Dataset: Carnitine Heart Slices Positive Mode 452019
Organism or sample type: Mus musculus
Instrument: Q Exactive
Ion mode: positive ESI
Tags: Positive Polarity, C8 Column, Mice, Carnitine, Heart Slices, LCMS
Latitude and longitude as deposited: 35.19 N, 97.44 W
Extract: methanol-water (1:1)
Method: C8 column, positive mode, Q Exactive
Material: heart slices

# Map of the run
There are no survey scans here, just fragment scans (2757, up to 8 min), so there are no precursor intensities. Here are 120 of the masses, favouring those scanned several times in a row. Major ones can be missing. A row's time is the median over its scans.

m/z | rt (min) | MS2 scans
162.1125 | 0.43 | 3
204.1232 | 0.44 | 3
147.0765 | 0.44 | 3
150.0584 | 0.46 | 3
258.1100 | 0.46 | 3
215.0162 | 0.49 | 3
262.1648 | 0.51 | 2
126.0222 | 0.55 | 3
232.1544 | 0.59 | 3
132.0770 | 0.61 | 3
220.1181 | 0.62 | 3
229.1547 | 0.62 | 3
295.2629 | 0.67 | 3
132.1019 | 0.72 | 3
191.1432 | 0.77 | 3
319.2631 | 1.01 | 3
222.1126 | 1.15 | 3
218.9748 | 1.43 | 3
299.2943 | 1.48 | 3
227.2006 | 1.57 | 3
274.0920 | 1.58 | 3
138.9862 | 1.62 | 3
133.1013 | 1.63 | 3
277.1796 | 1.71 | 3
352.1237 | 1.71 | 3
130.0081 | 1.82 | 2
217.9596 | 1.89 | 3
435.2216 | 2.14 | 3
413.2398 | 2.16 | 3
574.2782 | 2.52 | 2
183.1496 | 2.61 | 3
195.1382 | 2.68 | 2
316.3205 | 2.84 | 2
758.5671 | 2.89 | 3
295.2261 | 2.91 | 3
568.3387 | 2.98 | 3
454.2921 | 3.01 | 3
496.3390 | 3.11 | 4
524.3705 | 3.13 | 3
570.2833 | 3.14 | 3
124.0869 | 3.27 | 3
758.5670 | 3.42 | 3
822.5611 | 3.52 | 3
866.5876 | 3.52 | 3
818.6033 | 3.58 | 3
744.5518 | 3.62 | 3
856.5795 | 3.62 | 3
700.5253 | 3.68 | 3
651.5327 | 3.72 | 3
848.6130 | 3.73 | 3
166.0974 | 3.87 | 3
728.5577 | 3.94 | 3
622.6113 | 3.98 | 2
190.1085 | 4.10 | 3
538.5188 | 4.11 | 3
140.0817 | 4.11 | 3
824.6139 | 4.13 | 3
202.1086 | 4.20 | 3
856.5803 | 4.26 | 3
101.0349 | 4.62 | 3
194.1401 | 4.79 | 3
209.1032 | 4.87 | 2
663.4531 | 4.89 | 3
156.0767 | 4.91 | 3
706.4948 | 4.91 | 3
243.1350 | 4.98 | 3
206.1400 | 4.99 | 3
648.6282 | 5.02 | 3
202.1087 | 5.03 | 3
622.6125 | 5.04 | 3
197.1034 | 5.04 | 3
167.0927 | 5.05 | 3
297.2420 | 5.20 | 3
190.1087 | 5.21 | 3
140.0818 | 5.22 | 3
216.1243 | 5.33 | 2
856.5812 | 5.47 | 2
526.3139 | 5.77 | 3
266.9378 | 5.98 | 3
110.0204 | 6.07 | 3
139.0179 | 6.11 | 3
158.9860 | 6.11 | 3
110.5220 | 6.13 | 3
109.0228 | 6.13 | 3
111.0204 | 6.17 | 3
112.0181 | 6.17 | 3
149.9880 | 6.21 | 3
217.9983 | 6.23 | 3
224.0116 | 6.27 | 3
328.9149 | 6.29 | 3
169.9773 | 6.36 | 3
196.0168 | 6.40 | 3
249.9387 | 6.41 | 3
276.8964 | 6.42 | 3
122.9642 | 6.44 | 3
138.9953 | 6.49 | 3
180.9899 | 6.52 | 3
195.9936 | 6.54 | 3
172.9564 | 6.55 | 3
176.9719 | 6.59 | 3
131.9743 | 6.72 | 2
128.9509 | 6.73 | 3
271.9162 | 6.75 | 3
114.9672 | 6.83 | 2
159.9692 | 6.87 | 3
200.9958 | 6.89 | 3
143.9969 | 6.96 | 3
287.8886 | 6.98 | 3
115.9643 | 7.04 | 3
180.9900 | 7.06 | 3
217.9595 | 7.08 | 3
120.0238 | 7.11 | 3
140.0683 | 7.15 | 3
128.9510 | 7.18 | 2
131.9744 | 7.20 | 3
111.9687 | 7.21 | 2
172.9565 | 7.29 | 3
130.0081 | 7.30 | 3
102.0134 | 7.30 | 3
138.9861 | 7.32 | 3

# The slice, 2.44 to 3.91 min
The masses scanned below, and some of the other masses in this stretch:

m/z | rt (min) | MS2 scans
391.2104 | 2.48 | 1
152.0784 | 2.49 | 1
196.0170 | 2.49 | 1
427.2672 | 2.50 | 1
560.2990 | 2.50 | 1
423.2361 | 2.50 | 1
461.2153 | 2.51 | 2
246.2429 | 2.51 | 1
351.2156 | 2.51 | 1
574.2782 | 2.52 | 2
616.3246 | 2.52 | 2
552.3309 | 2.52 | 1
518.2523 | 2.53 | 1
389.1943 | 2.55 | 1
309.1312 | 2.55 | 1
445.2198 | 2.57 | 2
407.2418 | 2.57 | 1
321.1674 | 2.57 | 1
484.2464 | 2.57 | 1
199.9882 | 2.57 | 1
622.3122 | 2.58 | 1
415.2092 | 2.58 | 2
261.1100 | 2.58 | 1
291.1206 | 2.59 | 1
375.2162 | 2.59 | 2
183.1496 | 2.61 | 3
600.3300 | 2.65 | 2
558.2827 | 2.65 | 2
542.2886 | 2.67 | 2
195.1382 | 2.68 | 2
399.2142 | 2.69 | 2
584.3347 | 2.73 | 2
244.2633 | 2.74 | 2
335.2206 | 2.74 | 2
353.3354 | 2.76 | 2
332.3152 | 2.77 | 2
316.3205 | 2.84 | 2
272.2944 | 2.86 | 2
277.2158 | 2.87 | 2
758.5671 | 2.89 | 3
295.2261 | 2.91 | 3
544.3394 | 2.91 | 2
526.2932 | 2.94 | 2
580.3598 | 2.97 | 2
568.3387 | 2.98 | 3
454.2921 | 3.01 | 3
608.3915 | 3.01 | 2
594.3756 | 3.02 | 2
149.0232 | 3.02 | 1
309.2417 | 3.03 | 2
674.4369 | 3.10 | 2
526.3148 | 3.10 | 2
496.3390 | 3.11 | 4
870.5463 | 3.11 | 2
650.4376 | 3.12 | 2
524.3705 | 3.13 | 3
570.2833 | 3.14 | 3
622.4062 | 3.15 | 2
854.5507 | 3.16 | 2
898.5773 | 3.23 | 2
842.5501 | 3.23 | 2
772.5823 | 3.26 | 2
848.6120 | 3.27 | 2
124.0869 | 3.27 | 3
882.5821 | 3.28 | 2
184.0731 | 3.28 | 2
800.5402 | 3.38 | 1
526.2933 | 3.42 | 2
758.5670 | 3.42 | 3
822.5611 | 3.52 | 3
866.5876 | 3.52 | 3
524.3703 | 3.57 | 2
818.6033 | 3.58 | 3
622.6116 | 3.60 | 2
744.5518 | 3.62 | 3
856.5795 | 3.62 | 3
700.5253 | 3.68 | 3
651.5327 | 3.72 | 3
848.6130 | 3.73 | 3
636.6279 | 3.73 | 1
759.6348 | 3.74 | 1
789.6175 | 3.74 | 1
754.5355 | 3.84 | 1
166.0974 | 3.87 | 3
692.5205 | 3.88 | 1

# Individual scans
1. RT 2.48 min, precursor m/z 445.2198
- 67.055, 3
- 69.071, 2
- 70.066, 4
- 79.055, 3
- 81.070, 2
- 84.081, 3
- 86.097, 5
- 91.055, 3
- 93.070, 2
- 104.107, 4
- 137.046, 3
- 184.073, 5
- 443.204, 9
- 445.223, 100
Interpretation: Fragments with one fitting formula: 104.107 C5H14NO+, 91.055 C7H7+, 86.097 C5H12N+, 84.081 C5H10N+, 70.066 C4H8N+. Possible markers: 104.107 (choline), 91.055 (benzyl or tropylium), 84.081 (lysine or pipecolate immonium).

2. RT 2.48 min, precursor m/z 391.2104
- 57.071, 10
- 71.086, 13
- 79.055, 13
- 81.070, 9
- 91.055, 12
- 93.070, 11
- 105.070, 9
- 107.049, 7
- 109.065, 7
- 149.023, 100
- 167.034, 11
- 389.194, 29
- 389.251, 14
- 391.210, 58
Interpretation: The ion is C22H31O6+. A better scan would help confirm this.

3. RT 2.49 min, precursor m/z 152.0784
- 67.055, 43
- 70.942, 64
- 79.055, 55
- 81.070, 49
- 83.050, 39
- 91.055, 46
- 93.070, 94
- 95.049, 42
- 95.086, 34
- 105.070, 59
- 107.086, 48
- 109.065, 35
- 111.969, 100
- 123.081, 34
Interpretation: Ion formula probably C9H11O2+. What was isolated is the M+1 isotope of that ion.

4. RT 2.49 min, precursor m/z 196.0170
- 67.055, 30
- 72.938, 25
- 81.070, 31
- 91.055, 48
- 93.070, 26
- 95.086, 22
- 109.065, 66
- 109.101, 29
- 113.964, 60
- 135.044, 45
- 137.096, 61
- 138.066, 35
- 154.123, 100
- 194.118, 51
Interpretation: Fragments with one fitting formula: 91.055 C7H7+. Possible markers: 91.055 (benzyl or tropylium).

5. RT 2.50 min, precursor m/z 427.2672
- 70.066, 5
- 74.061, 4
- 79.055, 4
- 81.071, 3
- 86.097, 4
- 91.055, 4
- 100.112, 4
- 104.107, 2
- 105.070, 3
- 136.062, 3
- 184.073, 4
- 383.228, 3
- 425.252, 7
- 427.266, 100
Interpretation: Fragments with one fitting formula: 100.112 C6H14N+, 91.055 C7H7+, 86.097 C5H12N+, 74.061 C3H8NO+, 70.066 C4H8N+. Possible markers: 91.055 (benzyl or tropylium), 70.066 (proline immonium).

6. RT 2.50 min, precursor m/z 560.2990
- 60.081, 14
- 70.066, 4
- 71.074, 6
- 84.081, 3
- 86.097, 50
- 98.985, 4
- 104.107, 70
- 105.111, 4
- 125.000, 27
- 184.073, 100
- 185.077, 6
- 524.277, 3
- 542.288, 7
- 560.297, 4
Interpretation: Tentative formulas, best first: C27H47NO9P+ 0.67. The first would be C27H46NO9P as [M+H]+. If C27H47NO9P+: assigned product ions: 184.073 C5H15NO4P+, 104.107 C5H14NO+, 86.097 C5H12N+.

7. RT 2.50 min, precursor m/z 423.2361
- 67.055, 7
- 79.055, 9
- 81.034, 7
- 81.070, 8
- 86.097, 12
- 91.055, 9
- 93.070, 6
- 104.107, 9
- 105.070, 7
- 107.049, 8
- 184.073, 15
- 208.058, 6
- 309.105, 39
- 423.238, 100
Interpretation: Fragments with one fitting formula: 104.107 C5H14NO+, 91.055 C7H7+, 86.097 C5H12N+, 81.070 C6H9+, 79.055 C6H7+. Possible markers: 104.107 (choline), 91.055 (benzyl or tropylium).

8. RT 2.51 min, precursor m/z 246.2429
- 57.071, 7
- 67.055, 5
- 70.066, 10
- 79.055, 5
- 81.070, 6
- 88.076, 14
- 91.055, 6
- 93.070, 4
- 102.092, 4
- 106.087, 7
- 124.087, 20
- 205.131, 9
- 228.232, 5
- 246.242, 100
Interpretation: The ion is C14H32NO2+.

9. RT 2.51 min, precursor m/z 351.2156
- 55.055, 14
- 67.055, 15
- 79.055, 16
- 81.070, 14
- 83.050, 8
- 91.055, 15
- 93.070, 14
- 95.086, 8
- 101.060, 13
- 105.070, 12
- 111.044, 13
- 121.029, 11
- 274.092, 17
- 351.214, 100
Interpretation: Fragments with one fitting formula: 93.070 C7H9+, 91.055 C7H7+, 79.055 C6H7+, 67.055 C5H7+, 55.055 C4H7+. Possible markers: 91.055 (benzyl or tropylium).

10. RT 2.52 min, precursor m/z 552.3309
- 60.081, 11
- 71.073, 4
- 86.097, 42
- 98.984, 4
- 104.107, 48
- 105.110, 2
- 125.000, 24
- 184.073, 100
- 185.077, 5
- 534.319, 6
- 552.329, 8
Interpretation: Fragments: 534.319 C26H49NO8P+, 184.073 C5H15NO4P+, 125.000 C2H6O4P+, 104.107 C5H14NO+, 86.097 C5H12N+, 60.081 C3H10N+. Tentatively the lipid LPC 18:2;O2 (C26H50NO9P, [M+H]+).

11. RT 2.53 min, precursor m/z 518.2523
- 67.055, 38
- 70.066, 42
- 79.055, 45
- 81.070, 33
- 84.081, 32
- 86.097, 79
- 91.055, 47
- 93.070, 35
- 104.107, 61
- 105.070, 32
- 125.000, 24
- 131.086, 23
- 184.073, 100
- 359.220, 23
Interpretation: Fragments with one fitting formula: 104.107 C5H14NO+, 91.055 C7H7+, 86.097 C5H12N+, 79.055 C6H7+, 70.066 C4H8N+. Possible markers: 104.107 (choline), 91.055 (benzyl or tropylium), 70.066 (proline immonium). Tentative formulas, best first: C24H41NO9P+ 0.11.

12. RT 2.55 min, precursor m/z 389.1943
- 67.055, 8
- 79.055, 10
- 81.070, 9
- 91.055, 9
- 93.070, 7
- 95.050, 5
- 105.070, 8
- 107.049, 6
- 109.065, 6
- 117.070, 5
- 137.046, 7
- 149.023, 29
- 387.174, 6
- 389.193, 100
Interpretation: Fragments with one fitting formula: 105.070 C8H9+, 91.055 C7H7+, 81.070 C6H9+, 79.055 C6H7+, 67.055 C5H7+. Possible markers: 91.055 (benzyl or tropylium).

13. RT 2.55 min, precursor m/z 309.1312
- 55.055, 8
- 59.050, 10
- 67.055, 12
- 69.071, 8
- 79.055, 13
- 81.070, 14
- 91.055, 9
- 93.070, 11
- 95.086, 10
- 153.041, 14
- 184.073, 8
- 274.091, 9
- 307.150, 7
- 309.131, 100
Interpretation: Fragments with one fitting formula: 93.070 C7H9+, 81.070 C6H9+, 79.055 C6H7+, 67.055 C5H7+, 59.050 C3H7O+.

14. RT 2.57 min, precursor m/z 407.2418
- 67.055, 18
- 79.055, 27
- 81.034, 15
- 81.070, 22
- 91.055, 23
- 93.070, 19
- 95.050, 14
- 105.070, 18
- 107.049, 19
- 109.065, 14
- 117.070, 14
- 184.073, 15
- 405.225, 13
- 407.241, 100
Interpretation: Fragments with one fitting formula: 107.049 C7H7O+, 93.070 C7H9+, 91.055 C7H7+, 81.070 C6H9+, 79.055 C6H7+. Possible markers: 91.055 (benzyl or tropylium).

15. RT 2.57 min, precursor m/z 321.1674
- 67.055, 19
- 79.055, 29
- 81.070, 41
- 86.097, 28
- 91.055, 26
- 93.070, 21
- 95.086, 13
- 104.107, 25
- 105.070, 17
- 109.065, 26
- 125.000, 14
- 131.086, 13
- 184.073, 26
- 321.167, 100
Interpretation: Fragments with one fitting formula: 109.065 C7H9O+, 91.055 C7H7+, 86.097 C5H12N+, 81.070 C6H9+, 79.055 C6H7+. Possible markers: 91.055 (benzyl or tropylium).

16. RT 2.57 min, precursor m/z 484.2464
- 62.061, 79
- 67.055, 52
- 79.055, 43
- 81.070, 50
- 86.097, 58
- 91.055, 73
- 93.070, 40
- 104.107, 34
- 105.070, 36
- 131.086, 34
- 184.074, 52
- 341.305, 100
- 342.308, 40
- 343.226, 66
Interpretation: Fragments with one fitting formula: 91.055 C7H7+, 86.097 C5H12N+, 81.070 C6H9+, 67.055 C5H7+, 62.061 C2H8NO+. Possible markers: 91.055 (benzyl or tropylium).

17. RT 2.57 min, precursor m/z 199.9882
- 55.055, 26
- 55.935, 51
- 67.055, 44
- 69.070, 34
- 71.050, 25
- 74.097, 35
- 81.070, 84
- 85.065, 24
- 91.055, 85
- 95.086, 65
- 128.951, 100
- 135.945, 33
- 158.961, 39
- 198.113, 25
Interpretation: Reads as iron adduct ion (FeC5H8N2O3+).

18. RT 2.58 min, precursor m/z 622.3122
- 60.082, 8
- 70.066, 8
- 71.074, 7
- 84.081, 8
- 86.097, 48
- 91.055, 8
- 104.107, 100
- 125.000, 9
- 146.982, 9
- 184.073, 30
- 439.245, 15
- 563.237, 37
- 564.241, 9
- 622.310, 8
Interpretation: Tentatively the lipid PC 22:5;O (C30H50NO9P, [M+Na]+).

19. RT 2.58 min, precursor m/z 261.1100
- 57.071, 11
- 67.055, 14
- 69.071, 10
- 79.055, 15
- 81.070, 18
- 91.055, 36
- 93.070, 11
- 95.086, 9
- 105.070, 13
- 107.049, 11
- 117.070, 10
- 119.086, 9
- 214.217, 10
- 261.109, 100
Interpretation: Fragments with one fitting formula: 105.070 C8H9+, 91.055 C7H7+, 81.070 C6H9+, 79.055 C6H7+, 67.055 C5H7+. Possible markers: 91.055 (benzyl or tropylium).

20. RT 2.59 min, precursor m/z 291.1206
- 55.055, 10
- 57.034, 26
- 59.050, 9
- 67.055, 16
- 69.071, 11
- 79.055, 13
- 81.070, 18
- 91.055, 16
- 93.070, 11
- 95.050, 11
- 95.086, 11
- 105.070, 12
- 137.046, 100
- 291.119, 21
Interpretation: Ion formula probably C14H20NaO5+. Another ion of the same compound would help confirm this.

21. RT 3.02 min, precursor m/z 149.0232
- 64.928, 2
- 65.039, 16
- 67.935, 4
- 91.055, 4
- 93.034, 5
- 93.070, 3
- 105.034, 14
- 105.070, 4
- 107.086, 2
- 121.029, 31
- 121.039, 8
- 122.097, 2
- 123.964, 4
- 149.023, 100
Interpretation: Peaks explained: 121.029 C7H5O2+, 105.034 C7H5O+, 93.034 C6H5O+, 65.039 C5H5+. The ion is C8H5O3+. Possibly formed in the source.

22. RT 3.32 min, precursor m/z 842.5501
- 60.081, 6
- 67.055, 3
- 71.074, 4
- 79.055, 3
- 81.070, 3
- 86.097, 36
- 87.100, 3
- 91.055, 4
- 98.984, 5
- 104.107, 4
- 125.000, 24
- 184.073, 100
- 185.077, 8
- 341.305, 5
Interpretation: The ion is C43H82NNaO11P+. Another ion of the same compound would help confirm this.

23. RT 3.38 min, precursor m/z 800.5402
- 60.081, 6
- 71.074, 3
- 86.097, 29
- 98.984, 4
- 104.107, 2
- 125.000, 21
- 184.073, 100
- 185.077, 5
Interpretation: Peaks explained: 184.073 C5H15NO4P+, 86.097 C5H12N+. Likely formula C43H78NO10P ([M+H]+, ion C43H79NO10P+).

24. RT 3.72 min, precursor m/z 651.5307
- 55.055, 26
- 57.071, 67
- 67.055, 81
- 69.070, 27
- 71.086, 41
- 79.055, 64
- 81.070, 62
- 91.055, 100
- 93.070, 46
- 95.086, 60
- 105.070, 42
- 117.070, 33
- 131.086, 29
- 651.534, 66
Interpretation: Fragment formulas: 91.055 C7H7+, 67.055 C5H7+. Ion formula probably C43H71O4+.

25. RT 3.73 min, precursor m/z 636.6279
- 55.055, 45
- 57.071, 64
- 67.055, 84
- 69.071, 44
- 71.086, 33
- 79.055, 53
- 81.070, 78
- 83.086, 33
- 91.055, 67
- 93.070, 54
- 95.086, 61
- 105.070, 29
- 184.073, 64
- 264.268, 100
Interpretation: Fragment formulas: 264.268 C18H34N+, 95.086 C7H11+, 91.055 C7H7+, 81.070 C6H9+, 67.055 C5H7+, 57.071 C4H9+. ceramide; Cer 18:1;O2/23:0; C41H81NO3; [M+H]+.

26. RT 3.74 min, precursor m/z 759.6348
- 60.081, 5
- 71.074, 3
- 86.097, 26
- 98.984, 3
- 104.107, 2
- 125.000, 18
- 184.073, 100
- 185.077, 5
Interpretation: Fragments: 184.073 C5H15NO4P+, 125.000 C2H6O4P+, 86.097 C5H12N+, 60.081 C3H10N+. Level 3: SM 38:1;O2 | C43H87N2O6P | [M+H]+.

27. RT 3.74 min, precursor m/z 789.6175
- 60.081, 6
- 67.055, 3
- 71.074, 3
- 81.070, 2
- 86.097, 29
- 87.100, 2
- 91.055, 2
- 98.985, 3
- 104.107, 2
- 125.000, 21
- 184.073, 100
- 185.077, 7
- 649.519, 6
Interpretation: Fragments with one fitting formula: 86.097 C5H12N+, 60.081 C3H10N+.

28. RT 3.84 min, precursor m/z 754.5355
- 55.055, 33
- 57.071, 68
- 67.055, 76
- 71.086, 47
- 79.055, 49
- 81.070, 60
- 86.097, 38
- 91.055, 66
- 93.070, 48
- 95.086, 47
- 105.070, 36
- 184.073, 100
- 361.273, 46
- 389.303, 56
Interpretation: Fragment formulas: 184.073 C5H15NO4P+, 67.055 C5H7+, 57.071 C4H9+. Ion formula probably C42H77NO8P+.

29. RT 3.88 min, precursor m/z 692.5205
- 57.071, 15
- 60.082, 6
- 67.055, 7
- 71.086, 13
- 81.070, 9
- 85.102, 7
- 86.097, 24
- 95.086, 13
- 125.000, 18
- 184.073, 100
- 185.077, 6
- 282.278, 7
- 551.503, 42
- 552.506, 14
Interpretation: Fragment formulas: 551.503 C35H67O4+, 184.073 C5H15NO4P+, 125.000 C2H6O4P+, 86.097 C5H12N+, 71.086 C5H11+, 57.071 C4H9+. The ion is C37H75NO8P+.

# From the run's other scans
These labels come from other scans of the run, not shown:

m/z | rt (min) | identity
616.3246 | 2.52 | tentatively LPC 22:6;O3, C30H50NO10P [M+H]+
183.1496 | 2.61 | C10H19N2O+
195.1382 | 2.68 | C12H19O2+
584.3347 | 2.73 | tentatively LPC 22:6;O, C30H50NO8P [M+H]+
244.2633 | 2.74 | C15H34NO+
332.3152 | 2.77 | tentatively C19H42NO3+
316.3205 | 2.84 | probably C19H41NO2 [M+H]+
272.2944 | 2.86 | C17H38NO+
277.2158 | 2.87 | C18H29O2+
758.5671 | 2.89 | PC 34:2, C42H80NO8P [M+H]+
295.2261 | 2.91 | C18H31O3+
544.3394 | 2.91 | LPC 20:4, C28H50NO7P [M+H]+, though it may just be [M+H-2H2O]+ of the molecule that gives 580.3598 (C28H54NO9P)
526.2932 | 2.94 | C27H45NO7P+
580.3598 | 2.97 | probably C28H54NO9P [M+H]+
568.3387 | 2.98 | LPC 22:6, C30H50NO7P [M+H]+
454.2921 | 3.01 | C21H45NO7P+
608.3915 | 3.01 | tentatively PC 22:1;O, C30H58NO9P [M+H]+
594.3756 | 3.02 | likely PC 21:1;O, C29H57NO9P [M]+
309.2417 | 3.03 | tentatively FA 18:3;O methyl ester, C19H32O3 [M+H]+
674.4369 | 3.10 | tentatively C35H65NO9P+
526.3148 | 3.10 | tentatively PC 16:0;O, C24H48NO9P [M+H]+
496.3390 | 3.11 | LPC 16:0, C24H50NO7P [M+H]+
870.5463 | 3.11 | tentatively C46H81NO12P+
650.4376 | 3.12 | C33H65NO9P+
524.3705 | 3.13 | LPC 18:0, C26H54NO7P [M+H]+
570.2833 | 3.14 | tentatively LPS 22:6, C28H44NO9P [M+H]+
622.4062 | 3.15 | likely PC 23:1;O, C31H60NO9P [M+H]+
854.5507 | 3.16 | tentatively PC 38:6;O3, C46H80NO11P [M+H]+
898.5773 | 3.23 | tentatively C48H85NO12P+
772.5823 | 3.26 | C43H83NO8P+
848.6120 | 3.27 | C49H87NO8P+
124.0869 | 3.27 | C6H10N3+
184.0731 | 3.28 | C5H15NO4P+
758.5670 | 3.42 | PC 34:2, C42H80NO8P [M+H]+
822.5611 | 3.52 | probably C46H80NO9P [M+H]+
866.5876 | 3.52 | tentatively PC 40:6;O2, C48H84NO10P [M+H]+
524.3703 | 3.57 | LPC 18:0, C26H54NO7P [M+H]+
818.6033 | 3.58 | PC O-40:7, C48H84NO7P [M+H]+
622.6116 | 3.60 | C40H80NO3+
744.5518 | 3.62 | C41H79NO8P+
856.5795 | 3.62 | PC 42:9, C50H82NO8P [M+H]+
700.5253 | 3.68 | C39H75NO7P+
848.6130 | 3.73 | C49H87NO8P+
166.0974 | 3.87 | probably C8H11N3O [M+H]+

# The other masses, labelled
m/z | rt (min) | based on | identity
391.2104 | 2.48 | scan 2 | probably C22H31O6+
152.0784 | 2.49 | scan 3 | perhaps an isotope peak of C9H11O2+
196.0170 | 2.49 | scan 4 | unassigned
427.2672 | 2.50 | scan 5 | unassigned
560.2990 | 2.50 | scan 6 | unassigned
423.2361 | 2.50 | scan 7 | unassigned
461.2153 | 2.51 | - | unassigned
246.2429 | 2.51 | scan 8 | C14H32NO2+
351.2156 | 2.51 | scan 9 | unassigned
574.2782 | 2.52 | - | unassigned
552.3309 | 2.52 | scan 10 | tentatively LPC 18:2;O2, C26H50NO9P [M+H]+
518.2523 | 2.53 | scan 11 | unassigned
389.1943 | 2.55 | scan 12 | unassigned
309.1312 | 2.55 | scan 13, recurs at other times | unassigned (perhaps background, or a peak's tail)
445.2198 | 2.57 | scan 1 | unassigned
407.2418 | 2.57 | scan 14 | unassigned
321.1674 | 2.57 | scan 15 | unassigned
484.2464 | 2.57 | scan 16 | unassigned
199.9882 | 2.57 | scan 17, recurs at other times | probably an iron adduct ion (perhaps background, or a peak's tail)
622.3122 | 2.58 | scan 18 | tentatively PC 22:5;O, C30H50NO9P [M+Na]+
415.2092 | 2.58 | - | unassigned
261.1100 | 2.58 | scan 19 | unassigned
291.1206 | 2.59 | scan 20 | tentatively C14H20NaO5+
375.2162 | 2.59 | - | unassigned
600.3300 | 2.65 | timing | probably [M+H]+ of the molecule that gives 622.3122 (tentatively PC 22:5;O)
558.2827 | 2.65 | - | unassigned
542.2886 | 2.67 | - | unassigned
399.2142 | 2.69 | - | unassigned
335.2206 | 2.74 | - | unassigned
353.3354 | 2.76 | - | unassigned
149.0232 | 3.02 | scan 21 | C8H5O3+
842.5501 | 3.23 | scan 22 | probably C43H82NNaO11P+
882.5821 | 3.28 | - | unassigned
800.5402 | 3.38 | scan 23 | probably C43H78NO10P [M+H]+
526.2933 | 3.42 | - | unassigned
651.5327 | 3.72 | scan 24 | tentatively C43H71O4+
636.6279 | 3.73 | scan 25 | Cer 18:1;O2/23:0, C41H81NO3 [M+H]+
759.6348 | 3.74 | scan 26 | SM 38:1;O2, C43H87N2O6P [M+H]+
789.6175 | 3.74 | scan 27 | unassigned
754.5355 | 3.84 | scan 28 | tentatively C42H77NO8P+
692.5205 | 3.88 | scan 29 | C37H75NO8P+

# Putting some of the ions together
- At 2.58 min, 2 masses probably come from one molecule, tentatively PC 22:5;O (C30H50NO9P): 622.3122 [M+Na]+ and 600.3300 [M+H]+.